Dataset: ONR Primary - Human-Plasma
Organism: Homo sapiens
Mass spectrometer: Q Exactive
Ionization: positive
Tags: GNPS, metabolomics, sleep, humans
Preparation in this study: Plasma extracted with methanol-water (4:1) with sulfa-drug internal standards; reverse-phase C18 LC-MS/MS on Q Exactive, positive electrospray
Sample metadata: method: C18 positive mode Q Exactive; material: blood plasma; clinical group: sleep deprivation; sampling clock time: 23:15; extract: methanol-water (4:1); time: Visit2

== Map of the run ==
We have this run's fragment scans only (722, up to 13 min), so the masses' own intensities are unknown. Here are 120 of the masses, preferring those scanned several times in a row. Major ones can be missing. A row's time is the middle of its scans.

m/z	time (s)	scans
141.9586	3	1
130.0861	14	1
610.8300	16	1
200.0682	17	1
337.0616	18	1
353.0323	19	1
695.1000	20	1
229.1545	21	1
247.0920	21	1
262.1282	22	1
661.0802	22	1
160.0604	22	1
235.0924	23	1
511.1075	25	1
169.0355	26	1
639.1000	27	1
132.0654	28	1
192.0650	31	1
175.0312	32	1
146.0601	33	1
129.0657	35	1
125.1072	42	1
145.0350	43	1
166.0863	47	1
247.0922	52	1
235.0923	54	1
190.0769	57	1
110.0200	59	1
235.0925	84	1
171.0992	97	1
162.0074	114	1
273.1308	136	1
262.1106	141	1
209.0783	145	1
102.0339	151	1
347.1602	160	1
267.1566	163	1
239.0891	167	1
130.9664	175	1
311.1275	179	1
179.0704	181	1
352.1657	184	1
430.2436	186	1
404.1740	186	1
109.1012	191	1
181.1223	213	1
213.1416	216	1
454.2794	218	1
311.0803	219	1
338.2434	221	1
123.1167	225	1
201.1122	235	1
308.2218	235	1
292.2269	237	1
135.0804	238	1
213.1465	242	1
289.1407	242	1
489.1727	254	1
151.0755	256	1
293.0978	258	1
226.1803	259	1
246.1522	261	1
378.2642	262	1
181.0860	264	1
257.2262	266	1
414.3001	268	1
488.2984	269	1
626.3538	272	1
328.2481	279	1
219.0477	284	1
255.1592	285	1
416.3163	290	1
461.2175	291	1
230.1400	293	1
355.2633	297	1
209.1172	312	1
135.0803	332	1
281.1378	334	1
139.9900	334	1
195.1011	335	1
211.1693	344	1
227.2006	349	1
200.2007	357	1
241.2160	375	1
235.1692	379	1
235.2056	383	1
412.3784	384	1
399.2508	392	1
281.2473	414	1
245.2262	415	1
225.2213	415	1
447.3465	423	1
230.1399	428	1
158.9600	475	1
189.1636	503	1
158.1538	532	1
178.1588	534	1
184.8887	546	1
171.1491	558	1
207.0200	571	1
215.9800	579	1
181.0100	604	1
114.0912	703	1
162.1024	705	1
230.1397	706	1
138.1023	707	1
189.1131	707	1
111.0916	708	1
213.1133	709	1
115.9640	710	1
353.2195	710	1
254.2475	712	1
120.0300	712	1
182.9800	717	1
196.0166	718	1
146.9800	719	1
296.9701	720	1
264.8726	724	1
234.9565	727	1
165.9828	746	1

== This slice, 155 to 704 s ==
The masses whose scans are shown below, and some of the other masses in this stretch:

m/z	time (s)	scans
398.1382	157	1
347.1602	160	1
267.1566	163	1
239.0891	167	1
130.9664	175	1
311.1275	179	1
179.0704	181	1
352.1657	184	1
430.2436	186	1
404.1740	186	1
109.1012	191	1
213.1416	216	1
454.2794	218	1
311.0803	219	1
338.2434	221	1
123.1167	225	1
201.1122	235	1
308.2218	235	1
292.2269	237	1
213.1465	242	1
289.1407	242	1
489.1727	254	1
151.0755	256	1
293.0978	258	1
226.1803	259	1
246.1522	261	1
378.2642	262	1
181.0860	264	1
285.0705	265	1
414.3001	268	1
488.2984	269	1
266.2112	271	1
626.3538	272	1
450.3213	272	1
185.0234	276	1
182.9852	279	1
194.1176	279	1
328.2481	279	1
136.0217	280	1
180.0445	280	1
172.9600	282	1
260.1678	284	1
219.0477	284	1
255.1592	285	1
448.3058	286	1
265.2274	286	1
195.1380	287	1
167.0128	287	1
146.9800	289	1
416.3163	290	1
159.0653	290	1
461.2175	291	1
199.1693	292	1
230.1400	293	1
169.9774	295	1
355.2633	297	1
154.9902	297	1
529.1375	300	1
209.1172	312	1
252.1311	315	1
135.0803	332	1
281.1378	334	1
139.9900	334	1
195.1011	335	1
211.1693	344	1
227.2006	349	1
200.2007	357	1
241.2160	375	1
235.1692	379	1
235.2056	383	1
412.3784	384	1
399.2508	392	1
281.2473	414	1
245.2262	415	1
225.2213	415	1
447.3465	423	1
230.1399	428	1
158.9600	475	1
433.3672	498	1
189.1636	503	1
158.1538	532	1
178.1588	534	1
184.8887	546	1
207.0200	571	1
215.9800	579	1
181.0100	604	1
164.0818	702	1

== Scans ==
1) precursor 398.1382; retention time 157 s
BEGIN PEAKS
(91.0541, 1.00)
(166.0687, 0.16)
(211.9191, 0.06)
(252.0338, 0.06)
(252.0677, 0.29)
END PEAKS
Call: [M+H]+ of C17H23N3O6S; a weak lead is S-Benzylglutathione, NC(CCC(=O)NC(CSCc1ccccc1)C(=O)NCC(=O)O)C(=O)O or something close to it.
Fragment ions: 91.0541 C7H7+; 166.0687 C9H12NS+; 252.0677 C12H14NO3S+

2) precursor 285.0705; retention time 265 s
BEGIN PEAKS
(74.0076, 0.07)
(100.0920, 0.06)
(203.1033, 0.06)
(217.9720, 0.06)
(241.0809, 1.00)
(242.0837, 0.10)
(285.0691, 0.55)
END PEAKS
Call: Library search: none. Ranked ion formulas (unconfirmed): C14H18ClO2S+ 0.12. Precursor loses CO2 to 241.0809.

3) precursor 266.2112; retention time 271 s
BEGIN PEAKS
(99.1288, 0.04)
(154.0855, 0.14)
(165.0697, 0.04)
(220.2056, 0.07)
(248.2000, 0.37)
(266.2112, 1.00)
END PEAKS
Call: Ion formula C16H28NO2+; adduct and structure open.
Fragment ions: 154.0855 C8H12NO2+; 220.2056 C15H26N+; 248.2000 C16H26NO+; 266.2112 precursor

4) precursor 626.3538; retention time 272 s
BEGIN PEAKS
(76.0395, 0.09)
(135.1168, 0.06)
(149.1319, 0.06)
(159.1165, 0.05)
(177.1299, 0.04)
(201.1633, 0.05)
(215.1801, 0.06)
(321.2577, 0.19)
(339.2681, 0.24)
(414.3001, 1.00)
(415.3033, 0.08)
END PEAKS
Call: Likely formula C32H51NO11 ([M+H]+, ion C32H52NO11+).
Structure candidates for C32H51NO11 [M+H]+, most likely first: Glycochenodeoxycholic acid 3-glucuronide, CC(CCC(=O)NCC(=O)O)C1CCC2C3C(O)CC4CC(OC5OC(C(=O)O)C(O)C(O)C5O)CCC4(C)C3CCC12C 0.24; CC(CCC(=O)NCC(=O)O)C1CCC2C3CCC4CC(OC5OC(C(=O)O)C(O)C(O)C5O)CCC4(C)C3CC(O)C12C (in silico) 0.11; not listed 0.65
Fragment ions: 76.0395 C2H6NO2+; 135.1168 C10H15+; 149.1319 C11H17+; 159.1165 C12H15+; 201.1633 C15H21+; 215.1801 C16H23+; 321.2577 C24H33+; 339.2681 C24H35O+; 414.3001 C26H40NO3+

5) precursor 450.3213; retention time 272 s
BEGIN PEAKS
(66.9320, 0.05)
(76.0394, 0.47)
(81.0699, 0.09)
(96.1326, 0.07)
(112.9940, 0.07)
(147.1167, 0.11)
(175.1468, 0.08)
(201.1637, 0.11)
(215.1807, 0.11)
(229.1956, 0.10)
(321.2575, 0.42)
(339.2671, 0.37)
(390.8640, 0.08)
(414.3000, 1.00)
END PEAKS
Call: [M+H]+ of C26H43NO5. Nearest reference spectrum Glycoursodeoxycholic acid, CC(CCC(=O)NCC(=O)O)C1CCC2C3C(O)CC4CC(O)CCC4(C)C3CCC12C; the fit is partial, so an isomer is as likely. Alternative with the same formula: glycodeoxycholic acid (CC(CCC(=O)NCC(=O)O)C1CCC2C3CCC4CC(O)CCC4(C)C3CC(O)C12C).
Fragment ions: 76.0394 C2H6NO2+; 201.1637 C15H21+; 321.2575 C24H33+; 339.2671 C24H35O+; 414.3000 C26H40NO3+

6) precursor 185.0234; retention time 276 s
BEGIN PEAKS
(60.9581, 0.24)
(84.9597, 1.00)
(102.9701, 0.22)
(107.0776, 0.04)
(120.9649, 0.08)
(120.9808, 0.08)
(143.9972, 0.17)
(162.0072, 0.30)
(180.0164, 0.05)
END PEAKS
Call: Probably not a sample metabolite as such: calcium adduct ion, CaC5H9N2O3+.

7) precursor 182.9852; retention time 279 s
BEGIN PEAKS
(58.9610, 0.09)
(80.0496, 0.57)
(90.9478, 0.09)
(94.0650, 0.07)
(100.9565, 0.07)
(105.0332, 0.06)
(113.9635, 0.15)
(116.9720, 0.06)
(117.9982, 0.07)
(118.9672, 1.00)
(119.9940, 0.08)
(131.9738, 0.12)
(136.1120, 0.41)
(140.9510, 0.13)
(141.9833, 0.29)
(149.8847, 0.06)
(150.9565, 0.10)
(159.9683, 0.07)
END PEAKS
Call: Reads as inorganic or metal-containing ion.

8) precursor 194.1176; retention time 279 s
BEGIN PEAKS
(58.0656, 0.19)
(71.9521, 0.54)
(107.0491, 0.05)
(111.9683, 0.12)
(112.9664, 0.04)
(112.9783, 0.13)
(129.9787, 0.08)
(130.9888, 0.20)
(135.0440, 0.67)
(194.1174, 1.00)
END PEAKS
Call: Likely formula C11H16NO2 ([M]+, ion C11H16NO2+).

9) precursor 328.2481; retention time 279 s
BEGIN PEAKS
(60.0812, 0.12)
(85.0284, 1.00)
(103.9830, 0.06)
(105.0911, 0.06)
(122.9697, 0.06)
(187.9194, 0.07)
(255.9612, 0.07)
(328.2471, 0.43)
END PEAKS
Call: Ion formula C18H34NO4+; adduct and structure open.
Fragment ions: 60.0812 C3H10N+; 85.0284 C4H5O2+; 105.0911 C5H13O2+; 328.2471 precursor

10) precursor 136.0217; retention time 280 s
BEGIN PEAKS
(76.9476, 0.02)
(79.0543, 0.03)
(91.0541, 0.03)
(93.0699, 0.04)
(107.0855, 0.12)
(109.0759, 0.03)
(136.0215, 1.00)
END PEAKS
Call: Best ion formula, uncertain: C7H6NS+.

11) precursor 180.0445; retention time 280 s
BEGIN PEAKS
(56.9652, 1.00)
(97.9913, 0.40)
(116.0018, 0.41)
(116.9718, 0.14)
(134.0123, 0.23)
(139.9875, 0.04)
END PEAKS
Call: Probably not a sample metabolite as such: calcium adduct ion, CaC6H10N3O+.

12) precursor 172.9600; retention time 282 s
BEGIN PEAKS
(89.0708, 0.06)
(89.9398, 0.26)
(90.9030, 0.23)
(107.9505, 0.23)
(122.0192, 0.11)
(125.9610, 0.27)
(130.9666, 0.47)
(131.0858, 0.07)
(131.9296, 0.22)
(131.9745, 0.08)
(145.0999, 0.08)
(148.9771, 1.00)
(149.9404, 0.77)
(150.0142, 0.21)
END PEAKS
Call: Reads as inorganic or metal-containing ion.

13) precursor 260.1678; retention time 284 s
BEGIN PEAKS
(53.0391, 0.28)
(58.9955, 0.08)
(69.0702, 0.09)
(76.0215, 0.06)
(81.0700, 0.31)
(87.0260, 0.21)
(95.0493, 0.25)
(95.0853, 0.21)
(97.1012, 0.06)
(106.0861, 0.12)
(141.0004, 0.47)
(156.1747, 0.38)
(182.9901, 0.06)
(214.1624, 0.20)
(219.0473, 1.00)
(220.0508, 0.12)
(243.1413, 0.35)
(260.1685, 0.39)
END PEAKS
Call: Best ion formula, uncertain: C13H26NO2S+. Likely class: Carboxylic acids and derivatives.
Fragment ions: 53.0391 C4H5+; 58.9955 C2H3S+; 69.0702 C5H9+; 76.0215 C2H6NS+; 81.0700 C6H9+; 87.0260 C4H7S+; 95.0493 C6H7O+; 95.0853 C7H11+; 97.1012 C7H13+; 106.0861 C4H12NO2+; 156.1747 C10H22N+; 214.1624 C12H24NS+; 243.1413 C13H23O2S+; 260.1685 precursor

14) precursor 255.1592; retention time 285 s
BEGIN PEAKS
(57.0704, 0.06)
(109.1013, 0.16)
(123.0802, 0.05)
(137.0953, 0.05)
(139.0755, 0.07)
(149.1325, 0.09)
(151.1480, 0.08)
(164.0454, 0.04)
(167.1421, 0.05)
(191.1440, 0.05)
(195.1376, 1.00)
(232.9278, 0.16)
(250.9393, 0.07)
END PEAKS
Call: Likely formula C14H22O4 ([M+H]+, ion C14H23O4+).
Fragment ions: 57.0704 C4H9+; 109.1013 C8H13+; 123.0802 C8H11O+; 137.0953 C9H13O+; 139.0755 C8H11O2+; 149.1325 C11H17+; 151.1480 C11H19+; 167.1421 C11H19O+; 195.1376 C12H19O2+

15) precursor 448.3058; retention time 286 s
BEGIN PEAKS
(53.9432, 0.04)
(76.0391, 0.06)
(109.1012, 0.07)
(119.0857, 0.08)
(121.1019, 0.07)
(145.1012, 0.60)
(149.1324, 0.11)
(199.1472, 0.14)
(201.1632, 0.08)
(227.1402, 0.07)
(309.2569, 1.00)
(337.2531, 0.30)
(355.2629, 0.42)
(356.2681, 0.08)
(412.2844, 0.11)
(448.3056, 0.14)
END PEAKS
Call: Likely formula C26H41NO5 ([M+H]+, ion C26H42NO5+).
Structure candidates for C26H41NO5 [M+H]+, most likely first: CC(CCC(=O)NCC(=O)O)C1CCC2C3CCC4CC(O)CCC4(C)C3CC(=O)C12C (in silico) 0.16; not listed 0.84
Fragment ions: 76.0391 C2H6NO2+; 109.1012 C8H13+; 119.0857 C9H11+; 121.1019 C9H13+; 145.1012 C11H13+; 149.1324 C11H17+; 199.1472 C15H19+; 201.1632 C15H21+; 309.2569 C23H33+; 337.2531 C24H33O+; 355.2629 C24H35O2+; 412.2844 C26H38NO3+; 448.3056 precursor

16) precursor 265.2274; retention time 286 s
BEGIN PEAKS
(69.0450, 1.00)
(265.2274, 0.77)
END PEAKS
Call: Best ion formula, uncertain: C16H29N2O+.
Structure candidates for C16H28N2O [M+H]+, most likely first: 1-cyclohexyl-2-imidazol-1-yl-4,4-dimethylpentan-3-ol, CC(C)(C)C(O)C(CC1CCCCC1)n1ccnc1 0.17; not listed 0.83
Fragment ions: 69.0450 C3H5N2+; 265.2274 precursor

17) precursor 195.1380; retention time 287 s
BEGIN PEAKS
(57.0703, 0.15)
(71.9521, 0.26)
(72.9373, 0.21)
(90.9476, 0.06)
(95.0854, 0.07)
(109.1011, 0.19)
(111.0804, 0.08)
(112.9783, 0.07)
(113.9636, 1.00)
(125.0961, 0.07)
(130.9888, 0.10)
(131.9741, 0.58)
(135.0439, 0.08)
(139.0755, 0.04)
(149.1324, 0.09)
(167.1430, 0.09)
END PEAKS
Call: Likely formula C12H18O2 ([M+H]+, ion C12H19O2+). Some main peaks are unassigned, so the spectrum may be mixed.

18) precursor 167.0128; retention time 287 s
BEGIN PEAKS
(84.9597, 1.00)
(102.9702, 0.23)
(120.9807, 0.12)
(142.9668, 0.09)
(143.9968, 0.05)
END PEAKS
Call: Reads as inorganic or metal-containing ion.

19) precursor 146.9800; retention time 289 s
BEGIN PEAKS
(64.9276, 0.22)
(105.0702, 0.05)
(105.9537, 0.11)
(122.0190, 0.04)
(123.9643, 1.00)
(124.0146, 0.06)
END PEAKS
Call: Reads as inorganic or metal-containing ion. A better scan would help confirm this.

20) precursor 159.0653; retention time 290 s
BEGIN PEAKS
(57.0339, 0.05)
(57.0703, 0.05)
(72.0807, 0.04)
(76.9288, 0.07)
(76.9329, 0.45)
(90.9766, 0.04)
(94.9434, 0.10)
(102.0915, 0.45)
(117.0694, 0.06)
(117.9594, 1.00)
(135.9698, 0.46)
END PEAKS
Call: Reads as inorganic or metal-containing ion.

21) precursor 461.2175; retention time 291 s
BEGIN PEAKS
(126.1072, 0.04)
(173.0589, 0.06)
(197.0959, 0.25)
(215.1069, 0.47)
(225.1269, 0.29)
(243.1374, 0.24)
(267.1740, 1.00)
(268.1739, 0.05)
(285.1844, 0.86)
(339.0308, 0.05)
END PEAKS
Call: Likely formula C25H32O8 ([M+H]+, ion C25H33O8+).
Fragment ions: 173.0589 C11H9O2+; 197.0959 C14H13O+; 215.1069 C14H15O2+; 225.1269 C16H17O+; 243.1374 C16H19O2+; 267.1740 C19H23O+; 285.1844 C19H25O2+

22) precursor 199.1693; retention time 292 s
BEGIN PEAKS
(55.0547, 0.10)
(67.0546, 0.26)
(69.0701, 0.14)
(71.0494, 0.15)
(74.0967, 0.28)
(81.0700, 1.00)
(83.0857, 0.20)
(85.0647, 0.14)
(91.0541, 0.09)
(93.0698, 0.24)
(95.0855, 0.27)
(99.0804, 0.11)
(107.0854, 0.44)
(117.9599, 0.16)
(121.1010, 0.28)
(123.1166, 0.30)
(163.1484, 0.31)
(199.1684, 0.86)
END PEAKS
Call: Ion formula C12H23O2+; adduct and structure open.
Fragment ions: 55.0547 C4H7+; 67.0546 C5H7+; 69.0701 C5H9+; 71.0494 C4H7O+; 81.0700 C6H9+; 83.0857 C6H11+; 85.0647 C5H9O+; 91.0541 C7H7+; 93.0698 C7H9+; 95.0855 C7H11+; 99.0804 C6H11O+; 107.0854 C8H11+; 121.1010 C9H13+; 123.1166 C9H15+; 163.1484 C12H19+; 199.1684 precursor

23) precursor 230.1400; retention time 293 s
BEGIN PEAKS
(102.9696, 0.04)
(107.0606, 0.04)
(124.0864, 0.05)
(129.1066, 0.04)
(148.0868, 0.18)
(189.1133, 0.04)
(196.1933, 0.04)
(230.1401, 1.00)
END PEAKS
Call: Best ion formula, uncertain: C12H16N5+.
Structure candidates for C12H15N5 [M+H]+, most likely first: Cc1cc(Nc2cc(C)nc(C)n2)nc(C)n1 0.30; not listed 0.70
Fragment ions: 107.0606 C6H7N2+; 124.0864 C6H10N3+; 148.0868 C8H10N3+; 189.1133 C10H13N4+; 230.1401 precursor

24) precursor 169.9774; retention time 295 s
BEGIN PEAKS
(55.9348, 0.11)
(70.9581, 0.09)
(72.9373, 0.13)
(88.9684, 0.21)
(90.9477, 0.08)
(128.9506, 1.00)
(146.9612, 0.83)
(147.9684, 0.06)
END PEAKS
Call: Reads as inorganic or metal-containing ion.

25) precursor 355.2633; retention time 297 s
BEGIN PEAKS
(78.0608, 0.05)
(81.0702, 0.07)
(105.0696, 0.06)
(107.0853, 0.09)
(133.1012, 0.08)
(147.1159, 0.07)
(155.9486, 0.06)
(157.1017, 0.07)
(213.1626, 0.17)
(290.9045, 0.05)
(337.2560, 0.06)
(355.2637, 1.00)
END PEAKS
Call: Best ion formula, uncertain: C24H35O2+.
Structure candidates, most likely first: O=C1C2CCCCC2C2C1CCC1C2CCC2C3CCCCC3C(=O)C21 as [M+H]+ 0.09; CC(CCC(=O)O)C1CCC2C3=CCC4C=CCCC4(C)C3C=CC21C as [M+H]+ 0.04; CC1(C2CCC3C4CC=C5CC(O)CCC5(C)C4CCC32C)CCC(=O)O1 as [M+H-H2O]+ 0.04; not listed 0.83
Fragment ions: 81.0702 C6H9+; 105.0696 C8H9+; 107.0853 C8H11+; 133.1012 C10H13+; 147.1159 C11H15+; 157.1017 C12H13+; 355.2637 precursor

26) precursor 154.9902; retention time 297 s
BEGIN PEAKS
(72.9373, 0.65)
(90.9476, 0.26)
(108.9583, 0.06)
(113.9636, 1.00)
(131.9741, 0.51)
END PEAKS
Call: Reads as inorganic or metal-containing ion.

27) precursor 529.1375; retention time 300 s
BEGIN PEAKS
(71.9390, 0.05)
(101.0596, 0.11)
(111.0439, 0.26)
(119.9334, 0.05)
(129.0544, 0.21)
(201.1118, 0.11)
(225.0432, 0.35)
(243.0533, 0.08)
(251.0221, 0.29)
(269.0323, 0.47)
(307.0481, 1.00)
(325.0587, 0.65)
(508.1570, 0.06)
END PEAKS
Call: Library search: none. Formula: undetermined. Small ions: 129.0544 C6H9O3+, 111.0439 C6H7O2+, 101.0596 C5H9O2+.

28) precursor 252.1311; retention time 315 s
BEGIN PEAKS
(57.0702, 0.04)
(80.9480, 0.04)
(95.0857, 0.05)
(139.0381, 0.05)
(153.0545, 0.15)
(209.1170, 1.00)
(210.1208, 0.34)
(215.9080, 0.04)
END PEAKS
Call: Ion formula C14H19O4+; adduct and structure open. What was isolated is the M+1 isotope of that ion.

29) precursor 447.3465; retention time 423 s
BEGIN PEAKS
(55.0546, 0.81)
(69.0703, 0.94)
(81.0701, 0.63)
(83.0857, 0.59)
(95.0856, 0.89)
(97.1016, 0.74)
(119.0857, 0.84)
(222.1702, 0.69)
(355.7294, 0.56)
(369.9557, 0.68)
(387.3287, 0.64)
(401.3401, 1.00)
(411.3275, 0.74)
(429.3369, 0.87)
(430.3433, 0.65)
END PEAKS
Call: Ion formula C28H47O4+; adduct and structure open.
Fragment ions: 55.0546 C4H7+; 69.0703 C5H9+; 81.0701 C6H9+; 83.0857 C6H11+; 95.0856 C7H11+; 97.1016 C7H13+; 119.0857 C9H11+; 401.3401 C27H45O2+; 429.3369 C28H45O3+; 430.3433 C28H46O3+•

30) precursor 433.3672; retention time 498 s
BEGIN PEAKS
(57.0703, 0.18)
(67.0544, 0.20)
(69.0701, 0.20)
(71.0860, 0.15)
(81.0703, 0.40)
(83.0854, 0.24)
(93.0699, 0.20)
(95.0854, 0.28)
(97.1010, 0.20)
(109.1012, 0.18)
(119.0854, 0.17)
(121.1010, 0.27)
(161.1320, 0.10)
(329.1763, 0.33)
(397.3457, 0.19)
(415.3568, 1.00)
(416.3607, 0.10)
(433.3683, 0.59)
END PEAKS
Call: Ion formula C28H49O3+; adduct and structure open.
Fragment ions: 57.0703 C4H9+; 67.0544 C5H7+; 69.0701 C5H9+; 71.0860 C5H11+; 81.0703 C6H9+; 83.0854 C6H11+; 93.0699 C7H9+; 95.0854 C7H11+; 97.1010 C7H13+; 109.1012 C8H13+; 119.0854 C9H11+; 121.1010 C9H13+; 161.1320 C12H17+; 397.3457 C28H45O+; 415.3568 C28H47O2+; 433.3683 precursor

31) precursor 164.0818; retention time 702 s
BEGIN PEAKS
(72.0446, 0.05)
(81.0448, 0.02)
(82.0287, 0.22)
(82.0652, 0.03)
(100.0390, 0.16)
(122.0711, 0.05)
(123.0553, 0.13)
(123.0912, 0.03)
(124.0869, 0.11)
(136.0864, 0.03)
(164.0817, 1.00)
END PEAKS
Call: Ion formula C8H10N3O+; adduct and structure open.
Fragment ions: 72.0446 C3H6NO+; 81.0448 C4H5N2+; 82.0287 C4H4NO+; 82.0652 C5H8N+; 122.0711 C6H8N3+; 123.0553 C6H7N2O+; 136.0864 C7H10N3+; 164.0817 precursor

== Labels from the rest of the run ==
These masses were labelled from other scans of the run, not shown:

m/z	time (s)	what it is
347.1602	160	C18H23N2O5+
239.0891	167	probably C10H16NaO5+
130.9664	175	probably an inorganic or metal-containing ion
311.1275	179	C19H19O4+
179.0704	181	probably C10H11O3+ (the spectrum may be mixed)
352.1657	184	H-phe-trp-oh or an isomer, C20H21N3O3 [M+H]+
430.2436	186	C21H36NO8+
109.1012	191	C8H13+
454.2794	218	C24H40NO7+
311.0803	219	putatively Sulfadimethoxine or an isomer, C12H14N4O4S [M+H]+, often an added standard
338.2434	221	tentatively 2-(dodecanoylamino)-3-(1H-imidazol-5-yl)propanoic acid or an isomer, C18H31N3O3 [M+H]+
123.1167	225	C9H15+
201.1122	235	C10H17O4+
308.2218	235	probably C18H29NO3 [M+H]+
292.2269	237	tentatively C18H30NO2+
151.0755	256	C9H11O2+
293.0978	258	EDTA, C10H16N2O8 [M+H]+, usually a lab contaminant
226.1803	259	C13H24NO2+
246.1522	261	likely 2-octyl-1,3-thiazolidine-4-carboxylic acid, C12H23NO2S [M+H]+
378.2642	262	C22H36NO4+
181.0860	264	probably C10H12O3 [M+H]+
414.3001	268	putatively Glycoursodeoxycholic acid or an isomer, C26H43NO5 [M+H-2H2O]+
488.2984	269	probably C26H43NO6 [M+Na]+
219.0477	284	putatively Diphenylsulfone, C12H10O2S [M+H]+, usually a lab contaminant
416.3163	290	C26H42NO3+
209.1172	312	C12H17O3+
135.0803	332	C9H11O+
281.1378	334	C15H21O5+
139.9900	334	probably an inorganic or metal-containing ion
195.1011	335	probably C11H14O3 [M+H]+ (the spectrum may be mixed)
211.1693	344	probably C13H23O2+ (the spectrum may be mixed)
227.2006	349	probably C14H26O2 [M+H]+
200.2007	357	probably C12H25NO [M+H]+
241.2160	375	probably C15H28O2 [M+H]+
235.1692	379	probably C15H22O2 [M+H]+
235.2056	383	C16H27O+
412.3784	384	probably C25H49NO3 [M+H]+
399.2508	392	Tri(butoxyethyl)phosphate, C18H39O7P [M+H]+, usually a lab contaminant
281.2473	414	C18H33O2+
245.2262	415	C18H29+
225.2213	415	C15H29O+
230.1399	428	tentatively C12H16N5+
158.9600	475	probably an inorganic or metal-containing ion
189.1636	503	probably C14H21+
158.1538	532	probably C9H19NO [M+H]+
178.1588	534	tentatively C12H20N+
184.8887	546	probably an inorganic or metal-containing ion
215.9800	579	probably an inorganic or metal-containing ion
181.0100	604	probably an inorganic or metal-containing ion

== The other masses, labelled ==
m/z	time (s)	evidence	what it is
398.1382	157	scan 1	tentatively S-Benzylglutathione or an isomer, C17H23N3O6S [M+H]+
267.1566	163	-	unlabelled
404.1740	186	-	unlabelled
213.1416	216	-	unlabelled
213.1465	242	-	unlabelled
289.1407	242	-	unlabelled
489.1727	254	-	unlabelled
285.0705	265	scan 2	unlabelled
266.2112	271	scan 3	C16H28NO2+
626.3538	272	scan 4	probably C32H51NO11 [M+H]+
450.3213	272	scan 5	tentatively Glycoursodeoxycholic acid or an isomer, C26H43NO5 [M+H]+
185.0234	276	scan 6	probably a calcium adduct ion
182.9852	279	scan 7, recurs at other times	probably an inorganic or metal-containing ion (perhaps background, or a peak's tail)
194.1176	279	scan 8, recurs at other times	probably C11H16NO2 [M]+ (perhaps background, or a peak's tail)
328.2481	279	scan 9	C18H34NO4+
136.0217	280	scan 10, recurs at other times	tentatively C7H6NS+ (perhaps background, or a peak's tail)
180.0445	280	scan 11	probably a calcium adduct ion
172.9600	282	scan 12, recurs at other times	probably an inorganic or metal-containing ion (perhaps background, or a peak's tail)
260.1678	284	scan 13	tentatively C13H26NO2S+
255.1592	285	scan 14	probably C14H22O4 [M+H]+
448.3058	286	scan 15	probably C26H41NO5 [M+H]+
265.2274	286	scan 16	tentatively C16H29N2O+
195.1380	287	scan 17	probably C12H18O2 [M+H]+ (the spectrum may be mixed)
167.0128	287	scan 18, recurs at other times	probably an inorganic or metal-containing ion (perhaps background, or a peak's tail)
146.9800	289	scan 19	probably an inorganic or metal-containing ion
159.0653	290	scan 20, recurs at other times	probably an inorganic or metal-containing ion (perhaps background, or a peak's tail)
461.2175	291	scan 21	probably C25H32O8 [M+H]+
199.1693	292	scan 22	C12H23O2+
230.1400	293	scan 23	tentatively C12H16N5+
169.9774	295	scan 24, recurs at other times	probably an inorganic or metal-containing ion (perhaps background, or a peak's tail)
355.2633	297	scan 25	tentatively C24H35O2+
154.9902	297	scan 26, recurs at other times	probably an inorganic or metal-containing ion (perhaps background, or a peak's tail)
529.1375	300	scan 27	unlabelled
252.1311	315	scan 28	perhaps an isotope peak of C14H19O4+
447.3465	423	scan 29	C28H47O4+
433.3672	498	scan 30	C28H49O3+
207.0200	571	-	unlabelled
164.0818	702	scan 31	C8H10N3O+